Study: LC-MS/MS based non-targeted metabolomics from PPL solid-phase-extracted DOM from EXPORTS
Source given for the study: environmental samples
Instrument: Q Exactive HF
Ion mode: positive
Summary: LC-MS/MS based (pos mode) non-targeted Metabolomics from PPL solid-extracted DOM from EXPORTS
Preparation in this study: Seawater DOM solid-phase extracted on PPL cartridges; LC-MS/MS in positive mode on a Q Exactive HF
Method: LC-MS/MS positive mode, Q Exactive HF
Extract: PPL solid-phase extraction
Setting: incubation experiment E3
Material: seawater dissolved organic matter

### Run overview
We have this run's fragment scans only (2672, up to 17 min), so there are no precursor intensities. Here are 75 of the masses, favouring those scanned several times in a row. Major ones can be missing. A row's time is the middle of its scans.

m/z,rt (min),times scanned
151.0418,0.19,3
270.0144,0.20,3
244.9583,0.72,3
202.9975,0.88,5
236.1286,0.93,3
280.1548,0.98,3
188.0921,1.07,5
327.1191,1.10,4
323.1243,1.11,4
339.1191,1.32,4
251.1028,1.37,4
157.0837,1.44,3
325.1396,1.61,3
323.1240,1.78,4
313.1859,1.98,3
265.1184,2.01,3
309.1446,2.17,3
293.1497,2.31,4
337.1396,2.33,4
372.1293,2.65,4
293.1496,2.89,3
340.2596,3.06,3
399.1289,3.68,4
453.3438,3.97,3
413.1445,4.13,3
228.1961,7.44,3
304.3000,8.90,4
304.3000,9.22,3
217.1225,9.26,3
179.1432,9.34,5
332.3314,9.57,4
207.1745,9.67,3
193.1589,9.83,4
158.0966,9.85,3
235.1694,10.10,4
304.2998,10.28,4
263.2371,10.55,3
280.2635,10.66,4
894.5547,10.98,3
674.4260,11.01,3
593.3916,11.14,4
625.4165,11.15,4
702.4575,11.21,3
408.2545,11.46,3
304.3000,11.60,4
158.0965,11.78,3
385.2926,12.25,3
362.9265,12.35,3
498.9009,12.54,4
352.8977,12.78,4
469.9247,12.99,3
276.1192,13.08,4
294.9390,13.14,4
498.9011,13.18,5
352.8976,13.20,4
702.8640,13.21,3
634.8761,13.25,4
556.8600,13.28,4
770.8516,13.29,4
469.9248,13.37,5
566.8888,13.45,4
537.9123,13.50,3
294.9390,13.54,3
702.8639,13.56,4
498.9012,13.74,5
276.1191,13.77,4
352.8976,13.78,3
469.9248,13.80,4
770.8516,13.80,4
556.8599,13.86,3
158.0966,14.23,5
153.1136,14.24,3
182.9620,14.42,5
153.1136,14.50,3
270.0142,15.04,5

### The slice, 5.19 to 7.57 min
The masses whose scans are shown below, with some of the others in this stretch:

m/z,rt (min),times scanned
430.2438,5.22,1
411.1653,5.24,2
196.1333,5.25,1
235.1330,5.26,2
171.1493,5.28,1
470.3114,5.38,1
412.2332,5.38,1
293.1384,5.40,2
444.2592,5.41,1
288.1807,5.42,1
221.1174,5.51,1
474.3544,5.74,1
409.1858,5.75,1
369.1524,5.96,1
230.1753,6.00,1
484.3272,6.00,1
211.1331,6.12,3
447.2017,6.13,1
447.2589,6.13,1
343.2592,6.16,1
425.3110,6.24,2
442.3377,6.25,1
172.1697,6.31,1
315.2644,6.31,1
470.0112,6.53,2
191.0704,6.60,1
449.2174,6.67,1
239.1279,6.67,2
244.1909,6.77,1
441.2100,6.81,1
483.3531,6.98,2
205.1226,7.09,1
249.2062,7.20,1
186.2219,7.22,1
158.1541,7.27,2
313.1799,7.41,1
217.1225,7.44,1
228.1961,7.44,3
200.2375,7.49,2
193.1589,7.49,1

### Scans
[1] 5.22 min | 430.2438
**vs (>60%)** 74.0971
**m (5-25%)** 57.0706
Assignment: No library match. Formula candidates: C21H36NO8+ 0.79. Low-mass fragments fit 74.0971 C4H12N+, 57.0706 C4H9+.

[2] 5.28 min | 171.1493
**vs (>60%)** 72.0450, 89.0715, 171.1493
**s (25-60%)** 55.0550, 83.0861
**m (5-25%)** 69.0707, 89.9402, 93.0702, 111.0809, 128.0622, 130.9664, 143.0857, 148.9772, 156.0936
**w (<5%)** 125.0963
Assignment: Ion C9H19N2O+, likely [M+H]+ of C9H18N2O; structure open. (p = 0.92).
Peak formulas, by exact mass: 55.0550 C4H7+ loss of C5H12N2O; 69.0707 C5H9+ loss of C4H10N2O; 72.0450 C3H6NO+ loss of C6H13N; 83.0861 C6H11+ loss of C3H8N2O; 89.0715 C3H9N2O+ loss of C6H10; 93.0702 C7H9+; 111.0809 C7H11O+ loss of C2H8N2; 125.0963 C8H13O+ loss of CH6N2; 171.1493 precursor
Candidates for C9H18N2O [M+H]+, with the chance of each: 3-Cyclohexyl-1,1-dimethylurea, CN(C)C(=O)NC1CCCCC1, p=42%; other, p=58%

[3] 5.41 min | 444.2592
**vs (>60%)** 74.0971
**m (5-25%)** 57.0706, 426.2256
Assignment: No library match. Formula candidates: C22H38NO8+ 0.82. Low-mass fragments fit 74.0971 C4H12N+, 57.0706 C4H9+.

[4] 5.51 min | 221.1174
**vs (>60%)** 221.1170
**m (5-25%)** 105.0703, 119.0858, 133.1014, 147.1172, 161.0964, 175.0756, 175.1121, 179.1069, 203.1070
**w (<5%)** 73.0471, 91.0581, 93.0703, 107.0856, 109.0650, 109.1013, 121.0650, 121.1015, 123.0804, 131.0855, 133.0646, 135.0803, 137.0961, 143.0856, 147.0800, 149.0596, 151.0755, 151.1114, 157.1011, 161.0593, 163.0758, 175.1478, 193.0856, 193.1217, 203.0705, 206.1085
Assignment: Ion C13H17O3+, likely [M+H]+ of C13H16O3; structure open. (p = 0.75).
Peak formulas, by exact mass: 93.0703 C7H9+ loss of C6H8O3; 105.0703 C8H9+ loss of C5H8O3; 107.0856 C8H11+ loss of C5H6O3; 109.0650 C7H9O+ loss of C6H8O2; 109.1013 C8H13+ loss of C5H4O3; 119.0858 C9H11+ loss of C4H6O3; 121.0650 C8H9O+ loss of C5H8O2; 121.1015 C9H13+ loss of C4H4O3; 123.0804 C8H11O+ loss of C5H6O2; 131.0855 C10H11+ loss of C3H6O3; 133.0646 C9H9O+ loss of C4H8O2; 133.1014 C10H13+ loss of C3H4O3; 135.0803 C9H11O+ loss of C4H6O2; 137.0961 C9H13O+ loss of C4H4O2; 143.0856 C11H11+ loss of C2H6O3; 147.0800 C10H11O+ loss of C3H6O2; 147.1172 C11H15+ loss of C2H2O3; 149.0596 C9H9O2+ loss of C4H8O; 151.0755 C9H11O2+ loss of C4H6O; 151.1114 C10H15O+ loss of C3H2O2; 157.1011 C12H13+ loss of CH2O2 + H2O; 161.0593 C10H9O2+ loss of C3H8O; 161.0964 C11H13O+ loss of C2H4O2; 163.0758 C10H11O2+ loss of C3H6O; 175.0756 C11H11O2+ loss of C2H6O; 175.1121 C12H15O+ loss of CH2O2; 179.1069 C11H15O2+ loss of C2H2O; 193.0856 C11H13O3+ loss of C2H4; 203.1070 C13H15O2+ loss of H2O; 221.1170 precursor

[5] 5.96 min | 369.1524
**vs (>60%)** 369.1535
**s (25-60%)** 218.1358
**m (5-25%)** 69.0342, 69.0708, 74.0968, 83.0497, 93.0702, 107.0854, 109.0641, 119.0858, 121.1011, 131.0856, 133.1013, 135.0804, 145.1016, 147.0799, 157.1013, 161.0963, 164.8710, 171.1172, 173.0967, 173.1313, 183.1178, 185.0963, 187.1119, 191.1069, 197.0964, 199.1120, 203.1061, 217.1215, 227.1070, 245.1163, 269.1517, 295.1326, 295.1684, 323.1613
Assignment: Ion C16H26NaO8+, likely [M+Na]+ of C16H26O8; structure open. This ion alone may not settle the call. (p = 0.81).
Peak formulas, by exact mass: 69.0342 C4H5O+; 69.0708 C5H9+; 83.0497 C5H7O+; 93.0702 C7H9+; 107.0854 C8H11+; 119.0858 C9H11+; 121.1011 C9H13+; 131.0856 C10H11+; 133.1013 C10H13+; 135.0804 C9H11O+; 145.1016 C11H13+; 157.1013 C12H13+; 161.0963 C11H13O+; 171.1172 C13H15+; 173.0967 C12H13O+; 183.1178 C14H15+; 185.0963 C13H13O+; 187.1119 C13H15O+; 191.1069 C12H15O2+; 197.0964 C14H13O+; 199.1120 C14H15O+; 217.1215 C12H18NaO2+ loss of C4H8O6; 227.1070 C15H15O2+; 245.1163 C13H18NaO3+ loss of C3H8O5; 369.1535 precursor

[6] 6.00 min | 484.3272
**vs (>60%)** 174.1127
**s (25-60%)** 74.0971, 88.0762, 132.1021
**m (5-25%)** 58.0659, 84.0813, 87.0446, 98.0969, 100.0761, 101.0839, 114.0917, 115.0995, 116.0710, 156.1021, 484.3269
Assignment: Best ion formula, uncertain: C26H46NO7+. (p = 0.85). Likely class: Organooxygen compounds.
Peak formulas, by exact mass: 58.0659 C3H8N+; 74.0971 C4H12N+; 84.0813 C5H10N+; 87.0446 C4H7O2+; 88.0762 C4H10NO+; 98.0969 C6H12N+; 100.0761 C5H10NO+; 114.0917 C6H12NO+; 116.0710 C5H10NO2+; 132.1021 C6H14NO2+; 156.1021 C8H14NO2+; 174.1127 C8H16NO3+; 484.3269 precursor

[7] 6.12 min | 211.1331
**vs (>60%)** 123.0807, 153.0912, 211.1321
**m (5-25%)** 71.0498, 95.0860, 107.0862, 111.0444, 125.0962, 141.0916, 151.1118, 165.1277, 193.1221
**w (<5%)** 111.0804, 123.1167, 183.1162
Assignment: The ion is C12H19O3+. (p = 1.00).
Peak formulas, by exact mass: 71.0498 C4H7O+ loss of C8H12O2; 95.0860 C7H11+ loss of C5H8O3; 107.0862 C8H11+ loss of C4H8O3; 111.0444 C6H7O2+ loss of C6H12O; 111.0804 C7H11O+ loss of C5H8O2; 123.0807 C8H11O+ loss of C4H8O2; 123.1167 C9H15+ loss of C3H4O3; 125.0962 C8H13O+ loss of C4H6O2; 141.0916 C8H13O2+ loss of C4H6O; 151.1118 C10H15O+ loss of C2H4O2; 153.0912 C9H13O2+ loss of C3H6O; 165.1277 C11H17O+ loss of CH2O2; 193.1221 C12H17O2+ loss of H2O; 211.1321 precursor

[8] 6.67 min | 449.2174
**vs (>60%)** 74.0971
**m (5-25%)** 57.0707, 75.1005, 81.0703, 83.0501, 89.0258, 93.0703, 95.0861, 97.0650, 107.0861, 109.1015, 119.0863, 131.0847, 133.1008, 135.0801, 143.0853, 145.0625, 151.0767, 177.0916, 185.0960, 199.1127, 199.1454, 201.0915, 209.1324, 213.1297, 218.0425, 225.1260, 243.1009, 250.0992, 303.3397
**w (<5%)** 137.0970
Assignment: Best ion formula, uncertain: C24H33O8+. Some main peaks are unassigned, so the spectrum may be mixed.

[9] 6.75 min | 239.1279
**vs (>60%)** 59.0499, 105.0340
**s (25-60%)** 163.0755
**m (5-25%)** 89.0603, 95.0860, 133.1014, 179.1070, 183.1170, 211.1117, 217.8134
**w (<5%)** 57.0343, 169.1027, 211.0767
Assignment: Ion C13H19O4+, likely [M+H]+ of C13H18O4; structure open. (p = 0.94).
Peak formulas, by exact mass: 57.0343 C3H5O+ loss of C10H14O3; 59.0499 C3H7O+ loss of C10H12O3; 89.0603 C4H9O2+ loss of C9H10O2; 95.0860 C7H11+ loss of C6H8O4; 105.0340 C7H5O+ loss of C6H14O3; 133.1014 C10H13+ loss of C3H6O4; 163.0755 C10H11O2+ loss of C3H8O2; 179.1070 C11H15O2+ loss of C2H4O2
Candidates for C13H18O4 [M+H]+, with the chance of each: 2-[2-(2-methoxyethoxy)ethoxy]-1-phenylethanone, COCCOCCOCC(=O)c1ccccc1, p=14%; 1-(2-hydroxypropoxy)propan-2-yl benzoate, CC(O)COCC(C)OC(=O)c1ccccc1, p=9%; other, p=77%

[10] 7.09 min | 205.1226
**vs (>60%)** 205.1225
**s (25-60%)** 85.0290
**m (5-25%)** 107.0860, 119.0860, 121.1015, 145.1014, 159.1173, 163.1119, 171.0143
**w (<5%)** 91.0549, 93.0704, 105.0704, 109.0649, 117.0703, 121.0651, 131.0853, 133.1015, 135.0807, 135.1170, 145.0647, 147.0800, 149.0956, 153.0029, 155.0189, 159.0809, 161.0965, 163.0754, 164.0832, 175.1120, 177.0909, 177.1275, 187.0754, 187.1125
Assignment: The ion is C13H17O2+. (p = 1.00).
Peak formulas, by exact mass: 85.0290 C4H5O2+ loss of C9H12; 91.0549 C7H7+ loss of C6H10O2; 93.0704 C7H9+ loss of C6H8O2; 105.0704 C8H9+ loss of C5H8O2; 107.0860 C8H11+ loss of C5H6O2; 109.0649 C7H9O+ loss of C6H8O; 117.0703 C9H9+ loss of C4H8O2; 119.0860 C9H11+ loss of C4H6O2; 121.0651 C8H9O+ loss of C5H8O; 121.1015 C9H13+ loss of C4H4O2; 131.0853 C10H11+ loss of C3H6O2; 133.1015 C10H13+ loss of C3H4O2; 135.0807 C9H11O+ loss of C4H6O; 135.1170 C10H15+ loss of C3H2O2; 145.0647 C10H9O+ loss of C3H8O; 145.1014 C11H13+ loss of C2H4O2; 147.0800 C10H11O+ loss of C3H6O; 159.0809 C11H11O+ loss of C2H6O; 159.1173 C12H15+ loss of CH2O2; 161.0965 C11H13O+ loss of C2H4O; 163.0754 C10H11O2+ loss of C3H6; 163.1119 C11H15O+ loss of C2H2O; 175.1120 C12H15O+ loss of CH2O; 177.0909 C11H13O2+ loss of C2H4; 177.1275 C12H17O+ loss of CO; 187.1125 C13H15O+ loss of H2O; 205.1225 precursor

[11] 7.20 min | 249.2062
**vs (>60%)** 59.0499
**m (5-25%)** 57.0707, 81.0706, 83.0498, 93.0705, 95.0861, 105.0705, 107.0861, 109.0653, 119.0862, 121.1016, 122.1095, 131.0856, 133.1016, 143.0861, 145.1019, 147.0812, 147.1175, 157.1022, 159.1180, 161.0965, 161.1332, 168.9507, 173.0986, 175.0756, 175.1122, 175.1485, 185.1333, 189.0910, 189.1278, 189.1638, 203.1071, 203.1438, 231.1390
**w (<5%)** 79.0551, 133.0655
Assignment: Best ion formula, uncertain: C13H29O4+. (p = 0.60).
Peak formulas, by exact mass: 57.0707 C4H9+ loss of C9H20O4; 59.0499 C3H7O+ loss of C10H22O3; 79.0551 C6H7+; 81.0706 C6H9+; 83.0498 C5H7O+; 93.0705 C7H9+; 95.0861 C7H11+; 105.0705 C8H9+; 107.0861 C8H11+; 109.0653 C7H9O+; 119.0862 C9H11+; 121.1016 C9H13+; 133.1016 C10H13+; 147.1175 C11H15+; 161.1332 C12H17+

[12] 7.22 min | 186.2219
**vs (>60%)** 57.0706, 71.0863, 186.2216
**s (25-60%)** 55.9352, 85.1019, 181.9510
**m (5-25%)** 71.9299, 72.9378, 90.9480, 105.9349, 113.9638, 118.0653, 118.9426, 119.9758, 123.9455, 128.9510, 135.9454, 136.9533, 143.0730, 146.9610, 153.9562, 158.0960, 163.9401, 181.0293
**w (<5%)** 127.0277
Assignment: The ion is C12H28N+.

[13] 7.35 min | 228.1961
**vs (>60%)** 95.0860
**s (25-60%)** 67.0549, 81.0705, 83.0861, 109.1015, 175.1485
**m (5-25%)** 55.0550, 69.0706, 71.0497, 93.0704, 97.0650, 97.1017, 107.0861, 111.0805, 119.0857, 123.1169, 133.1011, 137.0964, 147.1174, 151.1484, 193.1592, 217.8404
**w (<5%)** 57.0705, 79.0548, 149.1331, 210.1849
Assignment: The ion is C13H26NO2+. (p = 1.00). Likely class: Fatty Acyls.
Peak formulas, by exact mass: 55.0550 C4H7+ loss of C9H19NO2; 57.0705 C4H9+ loss of C9H17NO2; 67.0549 C5H7+ loss of C8H19NO2; 69.0706 C5H9+ loss of C8H17NO2; 71.0497 C4H7O+ loss of C9H19NO; 79.0548 C6H7+; 81.0705 C6H9+ loss of C7H17NO2; 83.0861 C6H11+ loss of C7H15NO2; 93.0704 C7H9+; 95.0860 C7H11+ loss of C6H15NO2; 97.0650 C6H9O+ loss of C7H17NO; 97.1017 C7H13+ loss of C6H13NO2; 107.0861 C8H11+; 109.1015 C8H13+ loss of C5H13NO2; 111.0805 C7H11O+ loss of C6H15NO; 119.0857 C9H11+; 123.1169 C9H15+ loss of C4H11NO2; 133.1011 C10H13+; 147.1174 C11H15+; 149.1331 C11H17+; 151.1484 C11H19+ loss of C2H7NO2; 175.1485 C13H19+ loss of 2 H2O + NH3; 193.1592 C13H21O+ loss of H2O + NH3

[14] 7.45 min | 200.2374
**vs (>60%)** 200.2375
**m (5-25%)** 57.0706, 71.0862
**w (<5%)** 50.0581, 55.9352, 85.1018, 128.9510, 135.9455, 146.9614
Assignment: The ion is C13H30N+. (p = 1.00). Likely class: Organonitrogen compounds.
Peak formulas, by exact mass: 57.0706 C4H9+ loss of C9H21N; 71.0862 C5H11+ loss of C8H19N; 85.1018 C6H13+ loss of C7H17N; 200.2375 precursor

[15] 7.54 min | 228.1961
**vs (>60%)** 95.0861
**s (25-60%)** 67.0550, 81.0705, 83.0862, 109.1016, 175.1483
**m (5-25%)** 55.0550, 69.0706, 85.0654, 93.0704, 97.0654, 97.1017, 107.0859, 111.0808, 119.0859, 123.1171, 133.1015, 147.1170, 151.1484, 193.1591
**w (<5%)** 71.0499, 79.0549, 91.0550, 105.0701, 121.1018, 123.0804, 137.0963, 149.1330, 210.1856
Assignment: The ion is C13H26NO2+. (p = 1.00). Likely class: Fatty Acyls.
Peak formulas, by exact mass: 55.0550 C4H7+ loss of C9H19NO2; 67.0550 C5H7+ loss of C8H19NO2; 69.0706 C5H9+ loss of C8H17NO2; 71.0499 C4H7O+ loss of C9H19NO; 79.0549 C6H7+; 81.0705 C6H9+ loss of C7H17NO2; 83.0862 C6H11+ loss of C7H15NO2; 85.0654 C5H9O+ loss of C8H17NO; 91.0550 C7H7+; 93.0704 C7H9+; 95.0861 C7H11+ loss of C6H15NO2; 97.0654 C6H9O+ loss of C7H17NO; 97.1017 C7H13+ loss of C6H13NO2; 105.0701 C8H9+; 107.0859 C8H11+; 109.1016 C8H13+ loss of C5H13NO2; 111.0808 C7H11O+ loss of C6H15NO; 119.0859 C9H11+; 121.1018 C9H13+; 123.0804 C8H11O+; 123.1171 C9H15+ loss of C4H11NO2; 133.1015 C10H13+; 147.1170 C11H15+; 149.1330 C11H17+; 151.1484 C11H19+ loss of C2H7NO2; 175.1483 C13H19+ loss of 2 H2O + NH3; 193.1591 C13H21O+ loss of H2O + NH3; 210.1856 C13H24NO+ loss of H2O

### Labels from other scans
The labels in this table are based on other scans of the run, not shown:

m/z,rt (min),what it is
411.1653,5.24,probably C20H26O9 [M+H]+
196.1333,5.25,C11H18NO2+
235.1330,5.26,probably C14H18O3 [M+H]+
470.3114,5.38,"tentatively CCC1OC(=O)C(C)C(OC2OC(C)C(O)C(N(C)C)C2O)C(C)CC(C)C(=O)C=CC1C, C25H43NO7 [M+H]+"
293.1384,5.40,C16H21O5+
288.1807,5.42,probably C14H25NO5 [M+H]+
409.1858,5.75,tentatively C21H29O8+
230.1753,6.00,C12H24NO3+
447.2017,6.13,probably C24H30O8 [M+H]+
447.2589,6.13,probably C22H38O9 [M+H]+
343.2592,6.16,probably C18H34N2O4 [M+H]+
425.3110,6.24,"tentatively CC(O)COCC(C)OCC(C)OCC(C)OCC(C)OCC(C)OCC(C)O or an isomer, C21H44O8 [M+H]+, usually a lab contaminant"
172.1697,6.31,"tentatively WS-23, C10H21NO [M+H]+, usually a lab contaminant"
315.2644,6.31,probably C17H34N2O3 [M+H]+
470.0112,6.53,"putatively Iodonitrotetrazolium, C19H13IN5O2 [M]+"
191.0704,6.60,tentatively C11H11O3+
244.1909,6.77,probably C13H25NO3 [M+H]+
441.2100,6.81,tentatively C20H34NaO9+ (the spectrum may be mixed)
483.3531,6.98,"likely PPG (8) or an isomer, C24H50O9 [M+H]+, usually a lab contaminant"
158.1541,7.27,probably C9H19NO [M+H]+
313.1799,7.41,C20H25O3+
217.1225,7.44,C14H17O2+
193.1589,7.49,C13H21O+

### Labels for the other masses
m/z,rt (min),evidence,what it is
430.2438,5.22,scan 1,unlabelled
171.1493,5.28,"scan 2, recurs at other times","probably C9H18N2O [M+H]+ (perhaps background, or a peak's tail)"
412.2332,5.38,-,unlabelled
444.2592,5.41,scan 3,unlabelled
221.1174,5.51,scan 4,probably C13H16O3 [M+H]+
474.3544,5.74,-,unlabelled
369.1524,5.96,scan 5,probably C16H26O8 [M+Na]+
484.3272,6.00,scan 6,tentatively C26H46NO7+
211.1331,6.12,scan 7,C12H19O3+
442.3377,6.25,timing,"probably [M+NH4]+ of the molecule that gives 425.3110 (tentatively CC(O)COCC(C)OCC(C)OCC(C)OCC(C)OCC(C)OCC(C)O or an isomer), usually a lab contaminant"
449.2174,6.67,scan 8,tentatively C24H33O8+ (the spectrum may be mixed)
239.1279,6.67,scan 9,probably C13H18O4 [M+H]+
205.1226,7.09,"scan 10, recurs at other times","C13H17O2+ (perhaps background, or a peak's tail)"
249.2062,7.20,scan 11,tentatively C13H29O4+
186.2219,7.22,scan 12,probably C12H28N+
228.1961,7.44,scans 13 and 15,C13H26NO2+
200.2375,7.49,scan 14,C13H30N+

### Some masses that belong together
- At 6.24 min, 2 masses probably come from one molecule, tentatively CC(O)COCC(C)OCC(C)OCC(C)OCC(C)OCC(C)OCC(C)O or an isomer (C21H44O8), usually a lab contaminant: 425.3110 [M+H]+ and 442.3377 [M+NH4]+.